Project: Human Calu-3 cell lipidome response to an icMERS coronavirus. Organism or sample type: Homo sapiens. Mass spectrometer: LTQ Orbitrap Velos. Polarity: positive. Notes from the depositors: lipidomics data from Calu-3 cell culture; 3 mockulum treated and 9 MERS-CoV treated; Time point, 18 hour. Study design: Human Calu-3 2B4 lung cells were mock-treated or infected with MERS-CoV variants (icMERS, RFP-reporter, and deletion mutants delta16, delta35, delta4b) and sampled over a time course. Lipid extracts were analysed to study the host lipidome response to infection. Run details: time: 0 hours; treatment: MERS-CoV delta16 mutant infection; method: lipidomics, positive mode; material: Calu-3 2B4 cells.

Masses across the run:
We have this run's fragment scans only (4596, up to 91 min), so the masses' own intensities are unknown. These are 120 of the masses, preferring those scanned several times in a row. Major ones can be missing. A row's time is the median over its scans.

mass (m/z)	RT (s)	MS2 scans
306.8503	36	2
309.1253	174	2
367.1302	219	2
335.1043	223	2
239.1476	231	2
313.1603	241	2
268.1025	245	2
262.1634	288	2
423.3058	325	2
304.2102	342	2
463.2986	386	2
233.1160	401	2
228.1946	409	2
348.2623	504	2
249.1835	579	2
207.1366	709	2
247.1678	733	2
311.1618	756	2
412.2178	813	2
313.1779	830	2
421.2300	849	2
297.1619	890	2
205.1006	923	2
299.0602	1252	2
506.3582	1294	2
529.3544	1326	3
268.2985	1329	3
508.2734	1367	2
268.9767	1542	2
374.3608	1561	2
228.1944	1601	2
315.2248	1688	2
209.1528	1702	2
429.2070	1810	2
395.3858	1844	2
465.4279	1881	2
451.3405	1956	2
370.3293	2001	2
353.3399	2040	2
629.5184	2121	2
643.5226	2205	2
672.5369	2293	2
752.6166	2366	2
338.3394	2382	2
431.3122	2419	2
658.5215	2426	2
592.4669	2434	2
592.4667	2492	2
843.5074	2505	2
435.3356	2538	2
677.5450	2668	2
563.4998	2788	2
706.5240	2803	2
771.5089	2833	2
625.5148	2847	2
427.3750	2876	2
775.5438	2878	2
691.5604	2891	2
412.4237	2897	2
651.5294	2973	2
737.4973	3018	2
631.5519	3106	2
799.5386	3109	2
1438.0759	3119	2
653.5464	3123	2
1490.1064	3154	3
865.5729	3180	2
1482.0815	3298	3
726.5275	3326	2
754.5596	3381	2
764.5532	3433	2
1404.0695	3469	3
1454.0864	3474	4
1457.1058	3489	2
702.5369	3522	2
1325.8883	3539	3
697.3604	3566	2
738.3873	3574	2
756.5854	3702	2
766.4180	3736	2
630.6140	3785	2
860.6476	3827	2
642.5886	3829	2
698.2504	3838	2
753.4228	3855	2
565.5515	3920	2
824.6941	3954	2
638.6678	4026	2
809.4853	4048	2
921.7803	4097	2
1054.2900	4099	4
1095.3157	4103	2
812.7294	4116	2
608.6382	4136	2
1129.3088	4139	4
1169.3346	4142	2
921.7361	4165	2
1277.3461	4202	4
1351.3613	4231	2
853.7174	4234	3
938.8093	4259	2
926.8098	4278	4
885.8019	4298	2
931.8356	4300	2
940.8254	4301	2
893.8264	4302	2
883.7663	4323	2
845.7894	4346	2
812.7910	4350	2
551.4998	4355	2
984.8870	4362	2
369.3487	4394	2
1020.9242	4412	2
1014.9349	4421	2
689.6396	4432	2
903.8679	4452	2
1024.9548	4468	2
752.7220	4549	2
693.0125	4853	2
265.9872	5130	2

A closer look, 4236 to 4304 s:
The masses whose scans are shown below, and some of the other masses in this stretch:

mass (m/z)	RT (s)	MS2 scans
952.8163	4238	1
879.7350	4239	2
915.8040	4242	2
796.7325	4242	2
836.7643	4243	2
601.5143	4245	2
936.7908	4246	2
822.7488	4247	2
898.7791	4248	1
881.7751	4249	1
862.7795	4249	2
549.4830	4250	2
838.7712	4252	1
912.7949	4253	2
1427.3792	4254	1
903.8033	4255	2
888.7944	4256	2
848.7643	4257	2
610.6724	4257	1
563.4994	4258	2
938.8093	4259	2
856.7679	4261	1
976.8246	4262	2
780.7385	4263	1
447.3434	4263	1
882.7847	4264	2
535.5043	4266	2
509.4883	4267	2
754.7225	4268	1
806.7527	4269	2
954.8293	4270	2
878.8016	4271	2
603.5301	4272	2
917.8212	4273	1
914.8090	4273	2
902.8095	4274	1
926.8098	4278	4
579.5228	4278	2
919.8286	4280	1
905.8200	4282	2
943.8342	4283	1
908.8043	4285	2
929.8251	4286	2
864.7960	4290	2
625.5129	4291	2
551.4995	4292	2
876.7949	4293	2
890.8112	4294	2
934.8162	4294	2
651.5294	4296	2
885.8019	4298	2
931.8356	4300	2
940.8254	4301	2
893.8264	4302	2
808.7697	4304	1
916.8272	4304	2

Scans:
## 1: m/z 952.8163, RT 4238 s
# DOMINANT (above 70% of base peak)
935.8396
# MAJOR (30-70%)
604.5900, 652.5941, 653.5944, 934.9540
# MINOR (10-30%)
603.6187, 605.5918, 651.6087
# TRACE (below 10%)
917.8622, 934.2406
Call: Ion formula probably C61H108NO6+. What was isolated is the M+2 isotope of that ion.

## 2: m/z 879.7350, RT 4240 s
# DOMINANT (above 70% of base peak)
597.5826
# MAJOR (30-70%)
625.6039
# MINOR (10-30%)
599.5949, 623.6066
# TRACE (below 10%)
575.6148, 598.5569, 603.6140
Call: The ion is C55H100NaO6+. A better scan would help confirm this.

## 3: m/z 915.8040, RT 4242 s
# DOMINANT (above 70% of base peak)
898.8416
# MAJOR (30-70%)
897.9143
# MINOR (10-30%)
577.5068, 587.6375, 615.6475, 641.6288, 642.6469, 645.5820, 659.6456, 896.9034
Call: Ion formula probably C57H107N2O6+. This ion alone may not settle the call.

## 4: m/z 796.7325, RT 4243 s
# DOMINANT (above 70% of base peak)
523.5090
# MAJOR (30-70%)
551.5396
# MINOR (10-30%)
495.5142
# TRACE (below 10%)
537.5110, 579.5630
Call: C49H98NO6+; most likely C49H94O6 as [M+NH4]+. No structure assigned. Confidence 0.97. Likely class: Glycerolipids.
Peak formulas, by exact mass: 495.5142 C33H67O2+ | 523.5090 C34H67O3+ | 551.5396 C36H71O3+

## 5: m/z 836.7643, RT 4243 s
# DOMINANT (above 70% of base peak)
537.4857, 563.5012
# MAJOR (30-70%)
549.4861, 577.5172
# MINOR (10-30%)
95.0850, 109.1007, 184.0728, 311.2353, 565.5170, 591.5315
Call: Level 3: TG 49:1 | C52H98O6 | [M+NH4]+.
Peak formulas, by exact mass: 95.0850 C7H11+ | 109.1007 C8H13+ | 311.2353 C22H31O+ | 537.4857 C34H65O4+ | 549.4861 C35H65O4+ | 563.5012 C36H67O4+ | 565.5170 C36H69O4+ | 577.5172 C37H69O4+ | 591.5315 C38H71O4+

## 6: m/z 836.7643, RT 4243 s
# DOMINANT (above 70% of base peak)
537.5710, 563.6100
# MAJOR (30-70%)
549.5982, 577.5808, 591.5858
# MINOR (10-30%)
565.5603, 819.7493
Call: Ion formula probably C52H102NO6+. A better scan would help confirm this.

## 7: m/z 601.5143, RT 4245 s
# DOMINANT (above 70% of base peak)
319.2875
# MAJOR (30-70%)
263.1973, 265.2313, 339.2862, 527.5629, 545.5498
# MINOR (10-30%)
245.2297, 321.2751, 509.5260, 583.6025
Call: Ion formula probably C39H69O4+.

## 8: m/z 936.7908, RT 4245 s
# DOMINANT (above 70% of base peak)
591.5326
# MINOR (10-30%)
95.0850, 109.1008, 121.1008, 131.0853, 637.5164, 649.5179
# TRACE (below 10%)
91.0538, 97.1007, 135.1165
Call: triacylglycerol; TG 57:7; C60H102O6; [M+NH4]+.
Peak formulas, by exact mass: 91.0538 C7H7+ | 95.0850 C7H11+ | 97.1007 C7H13+ | 109.1008 C8H13+ | 121.1008 C9H13+ | 131.0853 C10H11+ | 135.1165 C10H15+ | 591.5326 C38H71O4+ | 637.5164 C42H69O4+ | 649.5179 C43H69O4+

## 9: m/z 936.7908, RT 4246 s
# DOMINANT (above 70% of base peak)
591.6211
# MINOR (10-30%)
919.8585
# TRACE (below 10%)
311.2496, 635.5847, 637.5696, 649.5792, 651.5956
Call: Ion formula probably C60H106NO6+. A better scan would help confirm this.

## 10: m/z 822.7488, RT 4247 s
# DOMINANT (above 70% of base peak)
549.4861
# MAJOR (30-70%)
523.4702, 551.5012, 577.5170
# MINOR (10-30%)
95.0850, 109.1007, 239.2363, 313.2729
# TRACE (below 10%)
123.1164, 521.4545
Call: [M+NH4]+ of TG 48:1, C51H96O6 (rule-based lipid annotation).
Peak formulas, by exact mass: 95.0850 C7H11+ | 109.1007 C8H13+ | 123.1164 C9H15+ | 239.2363 C16H31O+ | 313.2729 C19H37O3+ | 521.4545 C33H61O4+ | 523.4702 C33H63O4+ | 549.4861 C35H65O4+ | 551.5012 C35H67O4+ | 577.5170 C37H69O4+

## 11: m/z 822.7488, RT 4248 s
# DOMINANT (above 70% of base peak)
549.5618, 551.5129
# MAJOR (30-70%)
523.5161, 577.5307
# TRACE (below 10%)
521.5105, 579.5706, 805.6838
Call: Ion formula probably C51H100NO6+. A better scan would help confirm this.

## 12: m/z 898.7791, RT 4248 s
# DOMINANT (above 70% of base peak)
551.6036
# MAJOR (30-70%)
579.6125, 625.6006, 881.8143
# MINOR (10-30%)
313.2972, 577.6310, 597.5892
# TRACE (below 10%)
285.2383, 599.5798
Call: Ion formula probably C57H104NO6+.

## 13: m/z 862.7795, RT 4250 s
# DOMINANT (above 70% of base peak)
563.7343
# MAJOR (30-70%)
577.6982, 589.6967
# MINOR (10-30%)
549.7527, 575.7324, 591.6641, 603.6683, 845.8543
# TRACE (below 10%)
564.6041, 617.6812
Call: The ion is C54H104NO6+. A better scan would help confirm this.

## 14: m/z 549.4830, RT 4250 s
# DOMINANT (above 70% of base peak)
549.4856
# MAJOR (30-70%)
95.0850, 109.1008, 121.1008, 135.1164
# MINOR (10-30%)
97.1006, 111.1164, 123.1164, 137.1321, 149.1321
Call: C35H65O4+; most likely C35H66O5 as [M+H-H2O]+. No structure assigned. Confidence 0.92. Likely class: Glycerolipids.
Peak formulas, by exact mass: 95.0850 C7H11+ | 97.1006 C7H13+ | 109.1008 C8H13+ | 111.1164 C8H15+ | 121.1008 C9H13+ | 123.1164 C9H15+ | 135.1164 C10H15+ | 137.1321 C10H17+ | 149.1321 C11H17+ | 549.4856 C35H65O4+ (precursor)

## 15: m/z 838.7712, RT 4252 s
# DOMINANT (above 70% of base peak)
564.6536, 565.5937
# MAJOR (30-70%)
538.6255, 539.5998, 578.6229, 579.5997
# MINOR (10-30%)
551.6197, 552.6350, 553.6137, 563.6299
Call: Ion formula probably C52H102NO6+. What was isolated is the M+2 isotope of that ion.

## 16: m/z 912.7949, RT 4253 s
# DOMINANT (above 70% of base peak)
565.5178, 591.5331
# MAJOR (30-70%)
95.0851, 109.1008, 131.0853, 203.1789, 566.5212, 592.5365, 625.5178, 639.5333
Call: [M+NH4]+ of TG 55:5, C58H102O6 (rule-based lipid annotation).
Peak formulas, by exact mass: 95.0851 C7H11+ | 109.1008 C8H13+ | 131.0853 C10H11+ | 203.1789 C15H23+ | 565.5178 C36H69O4+ | 591.5331 C38H71O4+ | 625.5178 C41H69O4+ | 639.5333 C42H71O4+

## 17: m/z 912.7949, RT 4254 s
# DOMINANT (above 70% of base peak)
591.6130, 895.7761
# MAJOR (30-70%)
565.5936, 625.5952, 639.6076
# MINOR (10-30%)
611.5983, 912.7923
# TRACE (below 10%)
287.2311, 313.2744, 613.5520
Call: Ion formula probably C58H106NO6+.

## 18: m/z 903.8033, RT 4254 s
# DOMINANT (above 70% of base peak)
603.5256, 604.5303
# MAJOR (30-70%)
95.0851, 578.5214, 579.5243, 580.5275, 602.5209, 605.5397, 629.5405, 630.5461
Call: Ion formula probably C56H107N2O6+. This ion alone may not settle the call. Confidence 0.83.
Peak formulas, by exact mass: 95.0851 C7H11+ | 580.5275 C36H70NO4+ | 604.5303 C38H70NO4+ | 630.5461 C40H72NO4+

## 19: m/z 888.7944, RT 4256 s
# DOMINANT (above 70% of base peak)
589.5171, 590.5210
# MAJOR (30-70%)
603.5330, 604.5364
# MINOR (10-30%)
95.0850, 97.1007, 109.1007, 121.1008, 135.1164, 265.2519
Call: Level 3: TG 53:3 | C56H102O6 | [M+NH4]+.
Peak formulas, by exact mass: 95.0850 C7H11+ | 97.1007 C7H13+ | 109.1007 C8H13+ | 121.1008 C9H13+ | 135.1164 C10H15+ | 265.2519 C18H33O+ | 589.5171 C38H69O4+ | 603.5330 C39H71O4+

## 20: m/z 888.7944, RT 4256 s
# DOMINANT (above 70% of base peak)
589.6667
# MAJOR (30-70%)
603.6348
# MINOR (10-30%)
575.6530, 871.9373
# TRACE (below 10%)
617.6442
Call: Ion formula probably C56H106NO6+. A better scan would help confirm this.

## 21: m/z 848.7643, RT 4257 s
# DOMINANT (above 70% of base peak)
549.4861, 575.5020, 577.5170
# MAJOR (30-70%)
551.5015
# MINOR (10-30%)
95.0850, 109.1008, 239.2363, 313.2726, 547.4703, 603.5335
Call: Level 3: TG 50:2 | C53H98O6 | [M+NH4]+.
Peak formulas, by exact mass: 95.0850 C7H11+ | 109.1008 C8H13+ | 239.2363 C16H31O+ | 313.2726 C19H37O3+ | 547.4703 C35H63O4+ | 549.4861 C35H65O4+ | 551.5015 C35H67O4+ | 575.5020 C37H67O4+ | 577.5170 C37H69O4+ | 603.5335 C39H71O4+

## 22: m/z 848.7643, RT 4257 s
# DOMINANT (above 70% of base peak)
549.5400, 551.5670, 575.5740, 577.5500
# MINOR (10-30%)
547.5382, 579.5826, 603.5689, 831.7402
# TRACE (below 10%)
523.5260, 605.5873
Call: Ion formula probably C53H102NO6+. A better scan would help confirm this.

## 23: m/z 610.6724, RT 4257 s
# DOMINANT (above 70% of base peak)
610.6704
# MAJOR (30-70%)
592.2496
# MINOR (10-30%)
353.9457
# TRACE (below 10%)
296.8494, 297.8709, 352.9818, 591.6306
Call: Reads as inorganic or metal-containing ion. Confidence 0.65.

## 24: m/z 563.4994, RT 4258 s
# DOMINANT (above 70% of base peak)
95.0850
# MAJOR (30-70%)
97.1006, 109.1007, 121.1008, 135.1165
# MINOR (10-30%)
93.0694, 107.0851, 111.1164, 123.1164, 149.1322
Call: The ion is C36H67O4+. Confidence 0.99. Likely class: Glycerolipids.
Peak formulas, by exact mass: 93.0694 C7H9+ | 95.0850 C7H11+ | 97.1006 C7H13+ | 107.0851 C8H11+ | 109.1007 C8H13+ | 111.1164 C8H15+ | 121.1008 C9H13+ | 123.1164 C9H15+ | 135.1165 C10H15+ | 149.1322 C11H17+

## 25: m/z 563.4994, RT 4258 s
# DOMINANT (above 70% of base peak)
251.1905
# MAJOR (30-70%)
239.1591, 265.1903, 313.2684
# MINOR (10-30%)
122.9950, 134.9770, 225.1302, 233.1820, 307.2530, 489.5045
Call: The ion is C36H67O4+. A better scan would help confirm this.

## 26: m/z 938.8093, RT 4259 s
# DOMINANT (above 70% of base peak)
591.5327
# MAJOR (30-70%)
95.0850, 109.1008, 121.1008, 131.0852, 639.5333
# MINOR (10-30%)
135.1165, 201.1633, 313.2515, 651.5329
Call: triacylglycerol; TG 57:6; C60H104O6; [M+NH4]+.
Peak formulas, by exact mass: 95.0850 C7H11+ | 109.1008 C8H13+ | 121.1008 C9H13+ | 131.0852 C10H11+ | 135.1165 C10H15+ | 201.1633 C15H21+ | 313.2515 C22H33O+ | 591.5327 C38H71O4+ | 639.5333 C42H71O4+ | 651.5329 C43H71O4+

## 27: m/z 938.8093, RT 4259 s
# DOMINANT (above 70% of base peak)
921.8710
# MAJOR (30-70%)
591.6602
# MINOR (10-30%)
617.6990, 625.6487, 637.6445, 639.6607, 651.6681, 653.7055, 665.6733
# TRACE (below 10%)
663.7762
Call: Ion formula probably C60H108NO6+. A better scan would help confirm this.

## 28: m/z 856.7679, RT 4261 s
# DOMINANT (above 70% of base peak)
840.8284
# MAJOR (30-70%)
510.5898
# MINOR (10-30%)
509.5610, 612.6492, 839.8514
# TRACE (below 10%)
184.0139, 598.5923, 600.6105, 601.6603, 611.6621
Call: Ion formula probably C55H102NO5+. A better scan would help confirm this. Some main peaks are unassigned, so the spectrum may be mixed.

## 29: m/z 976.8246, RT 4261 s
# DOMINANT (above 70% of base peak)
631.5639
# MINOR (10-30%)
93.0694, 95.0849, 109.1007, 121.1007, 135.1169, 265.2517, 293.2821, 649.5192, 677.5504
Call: [M+NH4]+ of TG 60:8, C63H106O6 (rule-based lipid annotation).
Peak formulas, by exact mass: 93.0694 C7H9+ | 95.0849 C7H11+ | 109.1007 C8H13+ | 121.1007 C9H13+ | 135.1169 C10H15+ | 265.2517 C18H33O+ | 293.2821 C20H37O+ | 631.5639 C41H75O4+ | 649.5192 C43H69O4+ | 677.5504 C45H73O4+

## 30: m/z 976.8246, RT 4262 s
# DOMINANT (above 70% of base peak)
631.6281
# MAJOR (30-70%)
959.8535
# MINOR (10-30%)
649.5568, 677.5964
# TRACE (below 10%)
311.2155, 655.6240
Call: Ion formula probably C63H110NO6+. A better scan would help confirm this.

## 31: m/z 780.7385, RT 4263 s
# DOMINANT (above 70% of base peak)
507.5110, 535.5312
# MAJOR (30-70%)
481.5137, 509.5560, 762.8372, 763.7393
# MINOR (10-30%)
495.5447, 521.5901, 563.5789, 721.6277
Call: The ion is C49H98NO5+. Confidence 0.91.
Peak formulas, by exact mass: 507.5110 C34H67O2+

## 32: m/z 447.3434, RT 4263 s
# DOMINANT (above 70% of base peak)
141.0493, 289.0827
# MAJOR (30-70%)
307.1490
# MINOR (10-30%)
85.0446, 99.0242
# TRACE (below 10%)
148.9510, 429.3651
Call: Ion formula probably C28H47O4+. A better scan would help confirm this. Some main peaks are unassigned, so the spectrum may be mixed.

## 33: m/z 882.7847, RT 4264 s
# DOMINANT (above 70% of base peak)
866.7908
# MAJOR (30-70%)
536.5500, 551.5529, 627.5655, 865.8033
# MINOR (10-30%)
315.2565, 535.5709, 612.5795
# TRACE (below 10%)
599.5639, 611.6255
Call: Ion formula probably C57H104NO5+.

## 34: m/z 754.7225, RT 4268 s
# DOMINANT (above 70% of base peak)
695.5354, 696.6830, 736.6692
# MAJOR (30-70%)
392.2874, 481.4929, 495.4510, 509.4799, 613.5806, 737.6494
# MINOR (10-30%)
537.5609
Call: Ion formula probably C47H96NO5+. A better scan would help confirm this.

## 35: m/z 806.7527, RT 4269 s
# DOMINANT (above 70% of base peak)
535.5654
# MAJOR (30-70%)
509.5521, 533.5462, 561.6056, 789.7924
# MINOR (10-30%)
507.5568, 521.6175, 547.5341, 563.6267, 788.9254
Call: Ion formula probably C51H100NO5+. A better scan would help confirm this.

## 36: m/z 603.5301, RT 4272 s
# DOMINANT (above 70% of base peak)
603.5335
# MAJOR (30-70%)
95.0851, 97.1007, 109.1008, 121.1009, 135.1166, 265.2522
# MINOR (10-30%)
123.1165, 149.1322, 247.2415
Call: The ion is C39H71O4+. Confidence 1.00. Likely class: Glycerolipids.
Peak formulas, by exact mass: 95.0851 C7H11+ | 97.1007 C7H13+ | 109.1008 C8H13+ | 121.1009 C9H13+ | 123.1165 C9H15+ | 135.1166 C10H15+ | 149.1322 C11H17+ | 247.2415 C18H31+ | 265.2522 C18H33O+ | 603.5335 C39H71O4+ (precursor)

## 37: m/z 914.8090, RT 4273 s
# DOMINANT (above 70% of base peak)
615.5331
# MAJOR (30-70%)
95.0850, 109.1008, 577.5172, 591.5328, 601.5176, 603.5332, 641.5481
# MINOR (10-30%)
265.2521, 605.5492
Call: Lipid: TG 55:4 (C58H104O6, [M+NH4]+). Sum composition; the individual chains are not resolved.
Peak formulas, by exact mass: 95.0850 C7H11+ | 109.1008 C8H13+ | 265.2521 C18H33O+ | 577.5172 C37H69O4+ | 591.5328 C38H71O4+ | 601.5176 C39H69O4+ | 603.5332 C39H71O4+ | 605.5492 C39H73O4+ | 615.5331 C40H71O4+ | 641.5481 C42H73O4+

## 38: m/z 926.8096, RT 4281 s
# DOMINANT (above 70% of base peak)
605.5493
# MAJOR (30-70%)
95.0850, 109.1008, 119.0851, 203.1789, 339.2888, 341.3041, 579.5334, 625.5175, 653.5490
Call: triacylglycerol; TG 56:5; C59H104O6; [M+NH4]+.
Peak formulas, by exact mass: 95.0850 C7H11+ | 109.1008 C8H13+ | 119.0851 C9H11+ | 203.1789 C15H23+ | 339.2888 C21H39O3+ | 341.3041 C21H41O3+ | 579.5334 C37H71O4+ | 605.5493 C39H73O4+ | 625.5175 C41H69O4+ | 653.5490 C43H73O4+

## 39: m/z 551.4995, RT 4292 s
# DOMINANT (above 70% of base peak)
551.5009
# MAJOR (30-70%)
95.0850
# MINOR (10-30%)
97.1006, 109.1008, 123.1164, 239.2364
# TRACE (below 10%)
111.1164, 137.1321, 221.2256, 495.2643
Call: The ion is C35H67O4+. Confidence 1.00. Likely class: Glycerolipids.
Peak formulas, by exact mass: 95.0850 C7H11+ | 97.1006 C7H13+ | 109.1008 C8H13+ | 111.1164 C8H15+ | 123.1164 C9H15+ | 137.1321 C10H17+ | 221.2256 C16H29+ | 239.2364 C16H31O+ | 551.5009 C35H67O4+ (precursor)

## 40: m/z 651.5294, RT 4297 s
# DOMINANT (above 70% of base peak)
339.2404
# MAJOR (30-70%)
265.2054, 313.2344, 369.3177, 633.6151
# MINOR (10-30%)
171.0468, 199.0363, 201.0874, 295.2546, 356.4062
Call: The ion is C43H71O4+. A better scan would help confirm this.

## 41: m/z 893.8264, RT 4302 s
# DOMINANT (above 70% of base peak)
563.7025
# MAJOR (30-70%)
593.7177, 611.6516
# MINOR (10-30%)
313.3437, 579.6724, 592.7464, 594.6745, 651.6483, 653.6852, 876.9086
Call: Ion formula probably C55H109N2O6+. This ion alone may not settle the call.

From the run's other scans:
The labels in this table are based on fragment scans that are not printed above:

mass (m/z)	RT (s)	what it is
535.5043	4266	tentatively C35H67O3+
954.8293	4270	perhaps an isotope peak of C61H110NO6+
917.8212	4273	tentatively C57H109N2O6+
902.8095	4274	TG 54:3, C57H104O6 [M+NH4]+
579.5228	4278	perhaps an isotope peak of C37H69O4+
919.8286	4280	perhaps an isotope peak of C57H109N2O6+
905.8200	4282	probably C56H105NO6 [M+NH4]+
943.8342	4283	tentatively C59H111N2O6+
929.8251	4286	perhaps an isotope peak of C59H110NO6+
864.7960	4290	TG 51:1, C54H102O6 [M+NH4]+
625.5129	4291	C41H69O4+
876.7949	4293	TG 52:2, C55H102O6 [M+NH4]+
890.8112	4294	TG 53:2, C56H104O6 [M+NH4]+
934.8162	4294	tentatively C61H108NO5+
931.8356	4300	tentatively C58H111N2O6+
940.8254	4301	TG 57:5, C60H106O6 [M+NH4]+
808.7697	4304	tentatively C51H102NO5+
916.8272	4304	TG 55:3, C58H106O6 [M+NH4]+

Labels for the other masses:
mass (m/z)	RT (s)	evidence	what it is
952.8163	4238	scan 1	perhaps an isotope peak of C61H108NO6+
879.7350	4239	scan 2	probably C55H100NaO6+
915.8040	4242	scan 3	tentatively C57H107N2O6+
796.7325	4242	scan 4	probably C49H94O6 [M+NH4]+
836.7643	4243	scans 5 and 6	TG 49:1, C52H98O6 [M+NH4]+
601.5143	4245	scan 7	tentatively C39H69O4+
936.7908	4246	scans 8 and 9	TG 57:7, C60H102O6 [M+NH4]+
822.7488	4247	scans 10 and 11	TG 48:1, C51H96O6 [M+NH4]+
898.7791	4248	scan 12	tentatively C57H104NO6+
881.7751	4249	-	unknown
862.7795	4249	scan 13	probably C54H104NO6+
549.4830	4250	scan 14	probably C35H66O5 [M+H-H2O]+
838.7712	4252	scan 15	perhaps an isotope peak of C52H102NO6+
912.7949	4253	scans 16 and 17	TG 55:5, C58H102O6 [M+NH4]+
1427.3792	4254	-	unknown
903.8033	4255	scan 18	tentatively C56H107N2O6+
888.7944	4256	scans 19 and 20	TG 53:3, C56H102O6 [M+NH4]+
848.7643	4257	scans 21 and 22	TG 50:2, C53H98O6 [M+NH4]+
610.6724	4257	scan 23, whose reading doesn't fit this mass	unknown
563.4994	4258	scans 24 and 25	C36H67O4+
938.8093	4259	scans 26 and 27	TG 57:6, C60H104O6 [M+NH4]+
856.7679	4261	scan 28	tentatively C55H102NO5+ (the spectrum may be mixed)
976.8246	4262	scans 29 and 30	TG 60:8, C63H106O6 [M+NH4]+
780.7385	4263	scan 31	C49H98NO5+
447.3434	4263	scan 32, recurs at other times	tentatively C28H47O4+ (the spectrum may be mixed) (perhaps background, or a peak's tail)
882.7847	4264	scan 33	tentatively C57H104NO5+
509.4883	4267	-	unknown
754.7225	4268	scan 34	tentatively C47H96NO5+
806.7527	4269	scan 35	tentatively C51H100NO5+
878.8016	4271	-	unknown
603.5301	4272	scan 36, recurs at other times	C39H71O4+ (perhaps background, or a peak's tail)
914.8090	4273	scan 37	TG 55:4, C58H104O6 [M+NH4]+
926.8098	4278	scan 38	TG 56:5, C59H104O6 [M+NH4]+
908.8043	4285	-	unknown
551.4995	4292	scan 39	C35H67O4+
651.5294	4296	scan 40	probably C43H71O4+
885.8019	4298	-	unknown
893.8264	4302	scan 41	tentatively C55H109N2O6+